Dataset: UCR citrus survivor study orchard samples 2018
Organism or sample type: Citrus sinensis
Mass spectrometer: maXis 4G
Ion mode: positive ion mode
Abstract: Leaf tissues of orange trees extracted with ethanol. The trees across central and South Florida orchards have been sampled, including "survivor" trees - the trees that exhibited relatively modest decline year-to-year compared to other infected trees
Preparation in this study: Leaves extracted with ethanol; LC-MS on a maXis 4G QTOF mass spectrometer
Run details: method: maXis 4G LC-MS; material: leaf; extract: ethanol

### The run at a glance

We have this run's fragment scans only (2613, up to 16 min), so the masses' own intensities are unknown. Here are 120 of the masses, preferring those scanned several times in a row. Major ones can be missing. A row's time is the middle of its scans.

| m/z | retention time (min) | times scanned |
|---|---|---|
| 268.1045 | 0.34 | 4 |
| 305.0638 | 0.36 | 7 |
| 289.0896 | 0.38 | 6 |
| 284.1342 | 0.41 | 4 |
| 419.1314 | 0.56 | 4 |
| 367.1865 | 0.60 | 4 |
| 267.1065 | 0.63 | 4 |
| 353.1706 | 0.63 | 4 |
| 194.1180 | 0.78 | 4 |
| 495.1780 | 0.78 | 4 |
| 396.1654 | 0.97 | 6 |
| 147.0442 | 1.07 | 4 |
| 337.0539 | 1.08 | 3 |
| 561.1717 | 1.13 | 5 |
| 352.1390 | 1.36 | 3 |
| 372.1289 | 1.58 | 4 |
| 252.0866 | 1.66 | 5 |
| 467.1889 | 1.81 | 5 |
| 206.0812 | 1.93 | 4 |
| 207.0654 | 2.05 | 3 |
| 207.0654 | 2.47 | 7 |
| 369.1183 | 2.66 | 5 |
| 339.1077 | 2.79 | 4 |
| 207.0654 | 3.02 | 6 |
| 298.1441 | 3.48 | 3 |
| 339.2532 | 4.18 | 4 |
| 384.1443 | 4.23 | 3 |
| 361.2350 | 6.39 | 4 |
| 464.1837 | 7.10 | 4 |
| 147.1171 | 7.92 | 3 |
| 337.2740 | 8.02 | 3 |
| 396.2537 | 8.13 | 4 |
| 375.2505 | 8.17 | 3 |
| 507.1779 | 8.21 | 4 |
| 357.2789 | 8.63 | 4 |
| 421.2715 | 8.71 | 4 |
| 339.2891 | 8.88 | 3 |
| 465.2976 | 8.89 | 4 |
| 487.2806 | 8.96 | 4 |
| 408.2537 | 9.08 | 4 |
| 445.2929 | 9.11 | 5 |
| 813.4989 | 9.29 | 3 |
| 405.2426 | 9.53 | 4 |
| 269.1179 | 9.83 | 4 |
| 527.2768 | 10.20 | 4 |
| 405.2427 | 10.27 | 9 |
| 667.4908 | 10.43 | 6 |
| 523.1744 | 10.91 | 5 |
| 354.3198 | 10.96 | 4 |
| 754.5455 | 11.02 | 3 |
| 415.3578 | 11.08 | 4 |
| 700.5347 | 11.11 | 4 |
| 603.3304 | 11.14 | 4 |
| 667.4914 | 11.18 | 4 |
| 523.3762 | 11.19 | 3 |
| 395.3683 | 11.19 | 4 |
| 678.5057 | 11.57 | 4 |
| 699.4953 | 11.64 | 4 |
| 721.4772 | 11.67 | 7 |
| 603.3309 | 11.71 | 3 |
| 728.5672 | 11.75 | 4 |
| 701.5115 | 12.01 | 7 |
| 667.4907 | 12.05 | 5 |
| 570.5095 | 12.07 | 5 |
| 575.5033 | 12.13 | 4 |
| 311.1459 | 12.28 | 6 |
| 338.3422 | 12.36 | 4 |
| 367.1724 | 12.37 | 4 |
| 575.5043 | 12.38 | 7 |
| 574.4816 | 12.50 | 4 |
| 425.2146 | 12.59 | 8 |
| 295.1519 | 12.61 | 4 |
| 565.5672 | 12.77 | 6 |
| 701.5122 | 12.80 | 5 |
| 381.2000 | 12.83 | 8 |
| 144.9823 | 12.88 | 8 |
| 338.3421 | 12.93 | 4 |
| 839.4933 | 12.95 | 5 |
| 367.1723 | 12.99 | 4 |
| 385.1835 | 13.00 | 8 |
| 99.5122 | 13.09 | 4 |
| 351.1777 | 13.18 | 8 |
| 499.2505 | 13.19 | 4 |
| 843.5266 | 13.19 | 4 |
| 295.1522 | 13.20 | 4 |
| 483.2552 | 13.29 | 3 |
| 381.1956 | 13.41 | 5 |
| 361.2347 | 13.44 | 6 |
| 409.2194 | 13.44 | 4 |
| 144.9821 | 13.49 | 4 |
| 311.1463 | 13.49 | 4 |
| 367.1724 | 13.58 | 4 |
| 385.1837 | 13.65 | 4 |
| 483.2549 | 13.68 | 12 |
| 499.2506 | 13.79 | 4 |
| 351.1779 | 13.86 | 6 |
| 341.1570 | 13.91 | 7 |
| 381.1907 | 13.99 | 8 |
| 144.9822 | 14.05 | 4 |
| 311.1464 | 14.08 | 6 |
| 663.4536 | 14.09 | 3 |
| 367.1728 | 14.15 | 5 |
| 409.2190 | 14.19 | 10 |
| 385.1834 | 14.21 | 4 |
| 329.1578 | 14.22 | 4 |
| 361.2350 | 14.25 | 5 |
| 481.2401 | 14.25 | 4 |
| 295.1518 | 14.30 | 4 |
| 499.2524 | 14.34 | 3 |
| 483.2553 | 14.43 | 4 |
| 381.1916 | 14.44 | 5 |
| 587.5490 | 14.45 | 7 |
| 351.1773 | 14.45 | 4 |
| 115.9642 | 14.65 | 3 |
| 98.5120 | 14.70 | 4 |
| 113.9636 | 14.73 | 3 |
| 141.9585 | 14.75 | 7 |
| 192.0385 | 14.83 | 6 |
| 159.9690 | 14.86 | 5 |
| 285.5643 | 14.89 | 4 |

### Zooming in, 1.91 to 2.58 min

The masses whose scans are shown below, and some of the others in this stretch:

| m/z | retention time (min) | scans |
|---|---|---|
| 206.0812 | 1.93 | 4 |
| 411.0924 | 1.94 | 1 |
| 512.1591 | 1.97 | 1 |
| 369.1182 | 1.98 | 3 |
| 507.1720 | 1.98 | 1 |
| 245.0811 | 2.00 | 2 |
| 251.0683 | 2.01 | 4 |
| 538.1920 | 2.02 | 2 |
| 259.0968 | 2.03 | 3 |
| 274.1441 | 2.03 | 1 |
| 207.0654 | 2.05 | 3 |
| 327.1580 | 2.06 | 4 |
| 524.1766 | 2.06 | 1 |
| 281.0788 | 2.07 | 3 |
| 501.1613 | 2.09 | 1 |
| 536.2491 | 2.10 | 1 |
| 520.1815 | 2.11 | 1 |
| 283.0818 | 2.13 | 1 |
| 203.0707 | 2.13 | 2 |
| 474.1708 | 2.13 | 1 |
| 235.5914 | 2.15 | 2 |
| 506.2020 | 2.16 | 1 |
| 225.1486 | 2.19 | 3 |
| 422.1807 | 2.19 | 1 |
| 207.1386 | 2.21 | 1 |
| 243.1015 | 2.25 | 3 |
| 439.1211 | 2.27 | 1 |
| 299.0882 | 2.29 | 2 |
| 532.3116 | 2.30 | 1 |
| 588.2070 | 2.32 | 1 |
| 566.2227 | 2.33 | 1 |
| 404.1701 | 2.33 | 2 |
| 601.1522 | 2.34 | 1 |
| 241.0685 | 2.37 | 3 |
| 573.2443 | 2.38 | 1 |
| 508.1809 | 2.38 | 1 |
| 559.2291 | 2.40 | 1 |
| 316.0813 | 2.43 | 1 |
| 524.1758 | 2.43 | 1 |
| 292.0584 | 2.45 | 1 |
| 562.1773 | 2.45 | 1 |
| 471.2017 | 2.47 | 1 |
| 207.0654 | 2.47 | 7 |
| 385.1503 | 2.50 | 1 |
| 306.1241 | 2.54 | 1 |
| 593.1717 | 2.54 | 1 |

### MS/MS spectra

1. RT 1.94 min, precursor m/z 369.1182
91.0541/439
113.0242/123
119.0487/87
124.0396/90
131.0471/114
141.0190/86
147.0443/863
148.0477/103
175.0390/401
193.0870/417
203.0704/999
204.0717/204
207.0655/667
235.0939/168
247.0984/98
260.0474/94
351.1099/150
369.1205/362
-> Likely formula C17H20O9 ([M+H]+, ion C17H21O9+). Estimated probability 0.83.
Peak formulas, by exact mass:
- 91.0541: C7H7+
- 113.0242: C5H5O3+
- 119.0487: C8H7O+
- 141.0190: C6H5O4+
- 147.0443: C9H7O2+
- 175.0390: C10H7O3+
- 193.0870: C11H13O3+
- 203.0704: C12H11O3+
- 207.0655: C11H11O4+
- 369.1205: C17H21O9+ (precursor)

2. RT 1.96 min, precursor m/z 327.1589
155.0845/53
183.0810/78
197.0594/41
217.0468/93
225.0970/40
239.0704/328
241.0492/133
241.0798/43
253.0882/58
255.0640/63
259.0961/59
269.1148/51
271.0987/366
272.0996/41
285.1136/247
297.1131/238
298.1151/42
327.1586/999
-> Likely formula C20H22O4 ([M+H]+, ion C20H23O4+). Estimated probability 0.96.
Peak formulas, by exact mass:
- 155.0845: C12H11+
- 183.0810: C13H11O+
- 197.0594: C13H9O2+
- 239.0704: C15H11O3+ (loss of C5H12O)
- 241.0492: C14H9O4+ (loss of C6H14)
- 255.0640: C15H11O4+ (loss of C5H12)
- 259.0961: C15H15O4+ (loss of C5H8)
- 285.1136: C17H17O4+ (loss of C3H6)
- 297.1131: C18H17O4+ (loss of C2H6)
Chance of each structure for C20H22O4 [M+H]+:
- Dentatin, C=CC(C)(C)c1c2c(c(OC)c3ccc(=O)oc13)C=CC(C)(C)O2, p=0.29
- C=CC(C)(C)c1c(OC)c2c(c3ccc(=O)oc13)OC(C)(C)C=C2, p=0.17
- none of these, p=0.54

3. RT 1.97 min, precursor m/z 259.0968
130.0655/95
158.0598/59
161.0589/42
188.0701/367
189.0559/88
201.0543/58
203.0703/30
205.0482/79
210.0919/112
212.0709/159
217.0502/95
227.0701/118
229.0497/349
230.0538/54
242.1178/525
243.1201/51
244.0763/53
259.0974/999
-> Composition C15H15O4+; not identified further. A better scan would help confirm this.

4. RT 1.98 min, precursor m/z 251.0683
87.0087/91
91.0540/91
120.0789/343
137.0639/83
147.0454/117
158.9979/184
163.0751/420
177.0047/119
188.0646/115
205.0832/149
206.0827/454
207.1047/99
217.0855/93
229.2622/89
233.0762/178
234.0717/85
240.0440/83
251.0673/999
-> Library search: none. No formula scored well. Small ions: 91.0540 C7H7+.

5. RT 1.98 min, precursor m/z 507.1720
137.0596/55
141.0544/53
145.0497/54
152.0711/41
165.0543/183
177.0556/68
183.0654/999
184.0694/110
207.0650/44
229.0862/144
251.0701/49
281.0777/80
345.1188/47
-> Likely formula C21H30O14 ([M+H]+, ion C21H31O14+). Estimated probability 0.98. Class: Organooxygen compounds.
Peak formulas, by exact mass:
- 137.0596: C8H9O2+
- 141.0544: C7H9O3+
- 145.0497: C6H9O4+
- 165.0543: C9H9O3+
- 177.0556: C10H9O3+
- 183.0654: C9H11O4+
- 207.0650: C11H11O4+
- 229.0862: C14H13O3+
- 251.0701: C16H11O3+
- 345.1188: C15H21O9+

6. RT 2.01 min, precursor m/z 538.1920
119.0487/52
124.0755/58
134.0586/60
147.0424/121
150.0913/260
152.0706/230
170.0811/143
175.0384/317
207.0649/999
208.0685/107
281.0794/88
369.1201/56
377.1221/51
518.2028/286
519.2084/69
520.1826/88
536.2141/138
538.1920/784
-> Likely formula C25H31NO12 ([M+H]+, ion C25H32NO12+). Estimated probability 0.97.
Peak formulas, by exact mass:
- 119.0487: C8H7O+
- 124.0755: C7H10NO+
- 150.0913: C9H12NO+
- 152.0706: C8H10NO2+
- 170.0811: C8H12NO3+
- 175.0384: C10H7O3+
- 207.0649: C11H11O4+
- 281.0794: C17H13O4+
- 377.1221: C19H21O8+
- 520.1826: C25H30NO11+ (loss of H2O)
- 538.1920: C25H32NO12+ (precursor)
Chance of each structure for C25H31NO12 [M+H]+:
- COc1cc(C=CC(=O)OCC2OC(OCc3cnc(C)c(O)c3CO)C(O)C(O)C2O)cc(OC)c1O (in silico), p=0.18
- none of these, p=0.82

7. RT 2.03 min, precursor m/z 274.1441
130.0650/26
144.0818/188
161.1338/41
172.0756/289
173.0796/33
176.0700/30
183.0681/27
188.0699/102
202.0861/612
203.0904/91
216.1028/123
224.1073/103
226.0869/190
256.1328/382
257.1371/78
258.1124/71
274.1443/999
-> Likely formula C16H19NO3 ([M+H]+, ion C16H20NO3+). Estimated probability 0.91. Class: Quinolines and derivatives.
Peak formulas, by exact mass:
- 130.0650: C9H8N+
- 172.0756: C11H10NO+
- 176.0700: C10H10NO2+ (loss of C6H10O)
- 188.0699: C11H10NO2+ (loss of C5H10O)
- 202.0861: C12H12NO2+ (loss of C4H8O)
- 216.1028: C13H14NO2+ (loss of C3H6O)
- 224.1073: C15H14NO+
- 226.0869: C14H12NO2+
- 256.1328: C16H18NO2+ (loss of H2O)
- 258.1124: C15H16NO3+ (loss of CH4)
- 274.1443: C16H20NO3+ (precursor)
Chance of each structure:
- COc1c(CC2OC2(C)C)c(=O)n(C)c2ccccc12 as [M+H]+, p=0.14
- Edulinine, COc1c(CC(O)C(C)(C)O)c(=O)n(C)c2ccccc12 as [M+H-H2O]+, p=0.11
- Orijanone, COc1c(CC(=O)C(C)C)c(=O)n(C)c2ccccc12 as [M+H]+, p=0.11
- COc1c2c(nc3c(C)cccc13)OC(C(C)(C)O)C2 as [M+H]+ (in silico), p=0.06
- none of these, p=0.58

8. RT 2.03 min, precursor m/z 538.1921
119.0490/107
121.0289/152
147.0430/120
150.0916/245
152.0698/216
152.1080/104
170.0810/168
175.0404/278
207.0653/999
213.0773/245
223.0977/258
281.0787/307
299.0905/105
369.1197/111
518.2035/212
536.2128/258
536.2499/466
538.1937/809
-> Likely formula C25H31NO12 ([M+H]+, ion C25H32NO12+). Estimated probability 0.90.
Peak formulas, by exact mass:
- 119.0490: C8H7O+
- 121.0289: C7H5O2+
- 150.0916: C9H12NO+
- 152.0698: C8H10NO2+
- 170.0810: C8H12NO3+
- 207.0653: C11H11O4+
- 213.0773: C13H11NO2+•
- 223.0977: C12H15O4+
- 299.0905: C17H15O5+
- 369.1197: C17H21O9+
- 538.1937: C25H32NO12+ (precursor)
Chance of each structure for C25H31NO12 [M+H]+:
- COc1cc(C=CC(=O)OCC2OC(OCc3cnc(C)c(O)c3CO)C(O)C(O)C2O)cc(OC)c1O (in silico), p=0.10
- none of these, p=0.90

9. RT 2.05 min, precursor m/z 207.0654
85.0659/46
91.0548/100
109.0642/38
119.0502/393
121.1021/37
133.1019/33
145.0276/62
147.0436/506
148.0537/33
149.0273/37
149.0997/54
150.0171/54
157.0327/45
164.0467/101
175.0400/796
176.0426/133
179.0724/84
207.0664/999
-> Composition C11H11O4+; not identified further. A better scan would help confirm this.

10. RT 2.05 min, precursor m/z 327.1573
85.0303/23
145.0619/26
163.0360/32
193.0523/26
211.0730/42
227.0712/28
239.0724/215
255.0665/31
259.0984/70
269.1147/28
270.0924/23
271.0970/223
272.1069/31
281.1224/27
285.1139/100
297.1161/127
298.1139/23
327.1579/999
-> Composition C20H23O4+; not identified further. A better scan would help confirm this.

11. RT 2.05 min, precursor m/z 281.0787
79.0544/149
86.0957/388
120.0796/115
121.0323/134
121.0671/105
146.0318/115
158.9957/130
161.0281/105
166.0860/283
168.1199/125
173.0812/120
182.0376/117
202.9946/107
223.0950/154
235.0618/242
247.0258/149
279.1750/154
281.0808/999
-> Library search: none. No formula scored well. Small ions: 86.0957 C5H12N+, 79.0544 C6H7+.

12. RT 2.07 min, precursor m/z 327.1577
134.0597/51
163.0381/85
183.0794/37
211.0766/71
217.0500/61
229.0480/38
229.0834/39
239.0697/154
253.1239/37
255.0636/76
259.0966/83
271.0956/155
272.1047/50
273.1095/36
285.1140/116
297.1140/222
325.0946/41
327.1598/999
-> Composition C20H23O4+; not identified further. A better scan would help confirm this.

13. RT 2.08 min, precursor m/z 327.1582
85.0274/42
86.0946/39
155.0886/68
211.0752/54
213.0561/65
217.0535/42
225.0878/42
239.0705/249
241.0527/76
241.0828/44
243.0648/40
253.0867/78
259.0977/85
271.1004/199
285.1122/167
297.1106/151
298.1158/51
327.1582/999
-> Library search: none. No formula scored well. Neutral losses: C3H6 to 285.1122. Small ions: 85.0274 C4H5O2+.

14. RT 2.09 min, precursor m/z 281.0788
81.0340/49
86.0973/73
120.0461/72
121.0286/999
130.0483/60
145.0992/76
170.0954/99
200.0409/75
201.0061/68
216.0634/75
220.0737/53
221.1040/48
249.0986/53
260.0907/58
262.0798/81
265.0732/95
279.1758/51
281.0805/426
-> Tentative composition C15H14NaO4+. Estimated probability 0.60.
Peak formulas, by exact mass:
- 81.0340: C5H5O+
- 121.0286: C7H5O2+
- 281.0805: C15H14NaO4+ (precursor)
Chance of each structure for C15H14O4 [M+Na]+:
- (4-ethoxyphenyl) 4-hydroxybenzoate, CCOc1ccc(OC(=O)c2ccc(O)cc2)cc1, p=0.14
- 2-phenoxyethyl 4-hydroxybenzoate, O=C(OCCOc1ccccc1)c1ccc(O)cc1, p=0.06
- none of these, p=0.80

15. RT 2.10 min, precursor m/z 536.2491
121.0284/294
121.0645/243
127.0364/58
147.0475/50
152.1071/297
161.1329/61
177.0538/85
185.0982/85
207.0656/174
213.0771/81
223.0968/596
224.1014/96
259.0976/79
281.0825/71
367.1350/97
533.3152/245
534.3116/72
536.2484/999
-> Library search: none. No formula scored well. Small ions: 161.1329 C12H17+, 152.1071 C9H14NO+.

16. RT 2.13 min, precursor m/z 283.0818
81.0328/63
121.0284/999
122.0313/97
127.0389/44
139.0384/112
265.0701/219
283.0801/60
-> Composition C13H15O7+; not identified further. Estimated probability 1.00.
Peak formulas, by exact mass:
- 81.0328: C5H5O+
- 121.0284: C7H5O2+
- 127.0389: C6H7O3+
- 139.0384: C7H7O3+
- 265.0701: C13H13O6+ (loss of H2O)
- 283.0801: C13H15O7+ (precursor)

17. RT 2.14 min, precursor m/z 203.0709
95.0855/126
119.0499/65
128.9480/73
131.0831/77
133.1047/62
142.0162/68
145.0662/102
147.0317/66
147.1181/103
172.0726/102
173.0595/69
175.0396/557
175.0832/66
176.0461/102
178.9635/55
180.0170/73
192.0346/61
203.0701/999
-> Tentative composition C12H11O3+.

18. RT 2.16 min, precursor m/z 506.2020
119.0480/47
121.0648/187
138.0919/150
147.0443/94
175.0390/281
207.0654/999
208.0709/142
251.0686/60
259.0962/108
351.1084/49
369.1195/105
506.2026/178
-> Likely formula C25H31NO10 ([M+H]+, ion C25H32NO10+). Estimated probability 0.96.
Peak formulas, by exact mass:
- 121.0648: C8H9O+
- 138.0919: C8H12NO+
- 147.0443: C9H7O2+
- 175.0390: C10H7O3+
- 207.0654: C11H11O4+
- 259.0962: C15H15O4+
- 351.1084: C17H19O8+
- 369.1195: C17H21O9+
- 506.2026: C25H32NO10+ (precursor)
Chance of each structure for C25H31NO10 [M+H]+:
- COc1cc(C=CC(=O)OCC2OC(Oc3ccc(CCN)cc3)C(O)C(O)C2O)cc(OC)c1O (in silico), p=0.19
- none of these, p=0.81

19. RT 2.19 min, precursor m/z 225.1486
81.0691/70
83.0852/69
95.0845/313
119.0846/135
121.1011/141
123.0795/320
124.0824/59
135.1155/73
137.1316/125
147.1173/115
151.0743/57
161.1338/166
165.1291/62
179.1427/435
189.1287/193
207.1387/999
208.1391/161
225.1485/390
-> Likely formula C13H20O3 ([M+H]+, ion C13H21O3+). Estimated probability 0.94.
Peak formulas, by exact mass:
- 81.0691: C6H9+
- 83.0852: C6H11+
- 95.0845: C7H11+
- 119.0846: C9H11+
- 121.1011: C9H13+
- 123.0795: C8H11O+
- 137.1316: C10H17+ (loss of C3H4O3)
- 147.1173: C11H15+ (loss of C2H6O3)
- 179.1427: C12H19O+ (loss of CH2O2)
- 207.1387: C13H19O2+ (loss of H2O)
- 225.1485: C13H21O3+ (precursor)

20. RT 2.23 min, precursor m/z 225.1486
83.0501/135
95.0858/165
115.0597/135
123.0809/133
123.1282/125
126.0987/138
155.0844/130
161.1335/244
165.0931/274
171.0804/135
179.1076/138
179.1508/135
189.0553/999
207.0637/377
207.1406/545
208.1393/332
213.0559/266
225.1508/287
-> Tentative composition C13H21O3+. Some main peaks are unassigned, so the spectrum may be mixed.

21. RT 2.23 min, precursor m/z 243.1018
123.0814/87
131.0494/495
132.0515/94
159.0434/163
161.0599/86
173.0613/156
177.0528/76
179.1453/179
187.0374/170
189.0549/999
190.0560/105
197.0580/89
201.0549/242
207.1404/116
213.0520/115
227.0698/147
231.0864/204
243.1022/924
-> Composition C15H15O3+; not identified further. A better scan would help confirm this. Estimated probability 0.97.
Peak formulas, by exact mass:
- 131.0494: C9H7O+
- 159.0434: C10H7O2+ (loss of C5H8O)
- 161.0599: C10H9O2+ (loss of C5H6O)
- 189.0549: C11H9O3+ (loss of C4H6)
- 201.0549: C12H9O3+ (loss of C3H6)
- 227.0698: C14H11O3+ (loss of CH4)
- 243.1022: C15H15O3+ (precursor)
Chance of each structure:
- Meranzin, COc1ccc2ccc(=O)oc2c1CC(O)C(C)(C)O as [M+H-2H2O]+, p=0.06
- Auraptenol, C=C(C)C(O)Cc1c(OC)ccc2ccc(=O)oc12 as [M+H-H2O]+, p=0.05
- none of these, p=0.89

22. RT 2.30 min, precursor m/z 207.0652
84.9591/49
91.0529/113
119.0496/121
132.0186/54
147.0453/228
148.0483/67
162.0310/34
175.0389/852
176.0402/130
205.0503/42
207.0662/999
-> Composition C11H11O4+; not identified further. A better scan would help confirm this. Estimated probability 0.98.
Peak formulas, by exact mass:
- 119.0496: C8H7O+ (loss of C3H4O3)
- 175.0389: C10H7O3+ (loss of CH4O)
- 207.0662: C11H11O4+ (precursor)

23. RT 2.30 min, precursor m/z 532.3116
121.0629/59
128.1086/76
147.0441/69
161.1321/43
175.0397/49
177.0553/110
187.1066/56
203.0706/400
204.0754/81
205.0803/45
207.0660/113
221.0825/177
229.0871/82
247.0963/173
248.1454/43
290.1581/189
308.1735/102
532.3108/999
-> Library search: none. No formula scored well. Small ions: 161.1321 C12H17+.

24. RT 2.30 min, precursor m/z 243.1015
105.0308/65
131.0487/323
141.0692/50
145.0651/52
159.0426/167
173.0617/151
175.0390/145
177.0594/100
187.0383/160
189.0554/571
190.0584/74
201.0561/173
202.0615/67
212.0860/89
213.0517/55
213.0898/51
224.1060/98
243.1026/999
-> Composition C15H15O3+; not identified further. A better scan would help confirm this. Estimated probability 0.98.
Peak formulas, by exact mass:
- 131.0487: C9H7O+
- 141.0692: C11H9+
- 145.0651: C10H9O+ (loss of C5H6O2)
- 175.0390: C10H7O3+ (loss of C5H8)
- 187.0383: C11H7O3+ (loss of C4H8)
- 189.0554: C11H9O3+ (loss of C4H6)
- 213.0898: C14H13O2+ (loss of CH2O)
- 243.1026: C15H15O3+ (precursor)
Chance of each structure:
- Auraptenol, C=C(C)C(O)Cc1c(OC)ccc2ccc(=O)oc12 as [M+H-H2O]+, p=0.18
- Meranzin, COc1ccc2ccc(=O)oc2c1CC(O)C(C)(C)O as [M+H-2H2O]+, p=0.05
- none of these, p=0.77

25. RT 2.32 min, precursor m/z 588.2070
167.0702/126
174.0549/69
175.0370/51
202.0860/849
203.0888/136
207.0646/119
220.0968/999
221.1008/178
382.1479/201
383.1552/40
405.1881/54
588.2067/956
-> Likely formula C27H35NO12 ([M+Na]+, ion C27H35NNaO12+). Another ion of the same compound would help confirm this. Estimated probability 0.84.
Peak formulas, by exact mass:
- 167.0702: C9H11O3+
- 174.0549: C10H8NO2+
- 175.0370: C8H8NaO3+
- 202.0860: C12H12NO2+
- 207.0646: C11H11O4+
- 220.0968: C12H14NO3+
- 383.1552: C15H27O11+
- 405.1881: C20H30NaO7+
- 588.2067: C27H35NNaO12+ (precursor)

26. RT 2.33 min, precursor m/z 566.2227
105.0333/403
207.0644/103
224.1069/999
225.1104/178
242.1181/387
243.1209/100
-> Composition C27H36NO12+; not identified further. Estimated probability 0.92.
Peak formulas, by exact mass:
- 105.0333: C7H5O+
- 207.0644: C11H11O4+
- 224.1069: C15H14NO+
- 242.1181: C15H16NO2+

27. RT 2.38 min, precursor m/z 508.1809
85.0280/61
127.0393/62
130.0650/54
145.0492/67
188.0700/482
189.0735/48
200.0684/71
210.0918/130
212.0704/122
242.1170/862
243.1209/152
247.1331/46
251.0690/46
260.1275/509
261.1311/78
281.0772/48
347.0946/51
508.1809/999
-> Likely formula C24H29NO11 ([M+H]+, ion C24H30NO11+). Estimated probability 0.90. Class: Quinolines and derivatives.
Peak formulas, by exact mass:
- 85.0280: C4H5O2+
- 127.0393: C6H7O3+
- 130.0650: C9H8N+
- 145.0492: C6H9O4+
- 188.0700: C11H10NO2+
- 210.0918: C14H12NO+
- 212.0704: C13H10NO2+
- 242.1170: C15H16NO2+
- 247.1331: C15H19O3+
- 251.0690: C16H11O3+
- 260.1275: C15H18NO3+
- 508.1809: C24H30NO11+ (precursor)

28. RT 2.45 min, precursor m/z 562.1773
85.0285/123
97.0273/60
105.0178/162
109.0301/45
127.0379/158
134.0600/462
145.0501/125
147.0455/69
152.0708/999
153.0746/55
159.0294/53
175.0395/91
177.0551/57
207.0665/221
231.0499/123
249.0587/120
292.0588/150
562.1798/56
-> Likely formula C23H31NO15 ([M+H]+, ion C23H32NO15+). Estimated probability 0.92.
Peak formulas, by exact mass:
- 85.0285: C4H5O2+
- 105.0178: C3H5O4+
- 134.0600: C8H8NO+
- 145.0501: C6H9O4+
- 152.0708: C8H10NO2+
- 159.0294: C6H7O5+
- 175.0395: C10H7O3+
- 177.0551: C10H9O3+
- 231.0499: C9H11O7+
- 292.0588: C17H10NO4+
- 562.1798: C23H32NO15+ (precursor)

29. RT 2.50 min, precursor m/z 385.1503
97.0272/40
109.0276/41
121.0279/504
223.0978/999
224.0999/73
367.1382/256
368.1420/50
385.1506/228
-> Tentative composition C18H25O9+. A better scan would help confirm this.

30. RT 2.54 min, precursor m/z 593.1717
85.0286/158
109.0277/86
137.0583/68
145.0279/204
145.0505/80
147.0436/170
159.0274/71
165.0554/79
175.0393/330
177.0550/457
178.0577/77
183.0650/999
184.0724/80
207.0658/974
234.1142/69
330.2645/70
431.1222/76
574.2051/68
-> Tentative composition C24H33O17+. Estimated probability 0.80.
Peak formulas, by exact mass:
- 85.0286: C4H5O2+
- 109.0277: C6H5O2+
- 145.0279: C9H5O2+
- 147.0436: C9H7O2+
- 165.0554: C9H9O3+
- 175.0393: C10H7O3+
- 177.0550: C10H9O3+
- 183.0650: C9H11O4+
- 207.0658: C11H11O4+

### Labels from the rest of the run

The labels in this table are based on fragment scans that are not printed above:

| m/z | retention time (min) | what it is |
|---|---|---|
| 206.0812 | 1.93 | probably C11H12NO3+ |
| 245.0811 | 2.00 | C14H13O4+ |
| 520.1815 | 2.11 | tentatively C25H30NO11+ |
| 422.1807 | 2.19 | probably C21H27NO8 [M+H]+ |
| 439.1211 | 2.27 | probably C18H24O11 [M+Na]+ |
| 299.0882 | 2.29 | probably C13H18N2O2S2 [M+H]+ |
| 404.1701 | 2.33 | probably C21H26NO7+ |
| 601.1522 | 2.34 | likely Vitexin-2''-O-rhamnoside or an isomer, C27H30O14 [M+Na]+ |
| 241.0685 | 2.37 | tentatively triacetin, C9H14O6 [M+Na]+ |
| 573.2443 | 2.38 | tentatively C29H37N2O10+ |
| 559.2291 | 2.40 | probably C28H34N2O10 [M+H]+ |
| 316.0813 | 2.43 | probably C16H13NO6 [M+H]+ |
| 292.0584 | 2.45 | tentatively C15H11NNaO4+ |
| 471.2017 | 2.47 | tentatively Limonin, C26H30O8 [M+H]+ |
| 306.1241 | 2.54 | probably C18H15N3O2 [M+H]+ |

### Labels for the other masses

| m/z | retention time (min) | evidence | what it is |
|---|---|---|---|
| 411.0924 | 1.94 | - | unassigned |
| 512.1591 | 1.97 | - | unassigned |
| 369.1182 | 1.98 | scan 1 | probably C17H20O9 [M+H]+ |
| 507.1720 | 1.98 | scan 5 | probably C21H30O14 [M+H]+ |
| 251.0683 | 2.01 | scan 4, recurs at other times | unassigned (perhaps background, or a peak's tail) |
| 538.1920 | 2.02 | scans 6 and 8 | probably C25H31NO12 [M+H]+ |
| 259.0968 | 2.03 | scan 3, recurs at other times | probably C15H15O4+ (perhaps background, or a peak's tail) |
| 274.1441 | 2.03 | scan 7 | probably C16H19NO3 [M+H]+ |
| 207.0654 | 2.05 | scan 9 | probably C11H11O4+ |
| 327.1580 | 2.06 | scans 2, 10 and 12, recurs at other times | probably C20H22O4 [M+H]+ (perhaps background, or a peak's tail) |
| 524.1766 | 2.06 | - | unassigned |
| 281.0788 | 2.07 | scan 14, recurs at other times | tentatively C15H14NaO4+ (perhaps background, or a peak's tail) |
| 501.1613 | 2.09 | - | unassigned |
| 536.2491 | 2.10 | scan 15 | unassigned |
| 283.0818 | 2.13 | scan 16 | C13H15O7+ |
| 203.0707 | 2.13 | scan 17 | tentatively C12H11O3+ |
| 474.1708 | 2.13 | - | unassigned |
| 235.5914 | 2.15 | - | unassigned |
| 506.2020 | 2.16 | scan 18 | probably C25H31NO10 [M+H]+ |
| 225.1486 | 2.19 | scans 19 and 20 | probably C13H20O3 [M+H]+ |
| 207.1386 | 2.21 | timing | probably [M+H-H2O]+ of the molecule that gives 225.1486 (C13H20O3) |
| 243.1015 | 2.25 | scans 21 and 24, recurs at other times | probably C15H15O3+ (perhaps background, or a peak's tail) |
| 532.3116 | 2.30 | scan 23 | unassigned |
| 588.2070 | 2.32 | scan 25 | probably C27H35NO12 [M+Na]+ |
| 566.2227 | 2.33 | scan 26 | C27H36NO12+ |
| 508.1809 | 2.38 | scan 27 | probably C24H29NO11 [M+H]+ |
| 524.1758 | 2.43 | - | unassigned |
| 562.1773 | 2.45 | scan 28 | probably C23H31NO15 [M+H]+ |
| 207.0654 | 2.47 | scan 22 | probably C11H11O4+ |
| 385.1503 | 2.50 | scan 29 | tentatively C18H25O9+ |
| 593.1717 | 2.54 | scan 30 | tentatively C24H33O17+ |

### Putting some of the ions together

- At 2.19 min, 2 masses probably come from one molecule, C13H20O3: 225.1486 [M+H]+ and 207.1386 [M+H-H2O]+.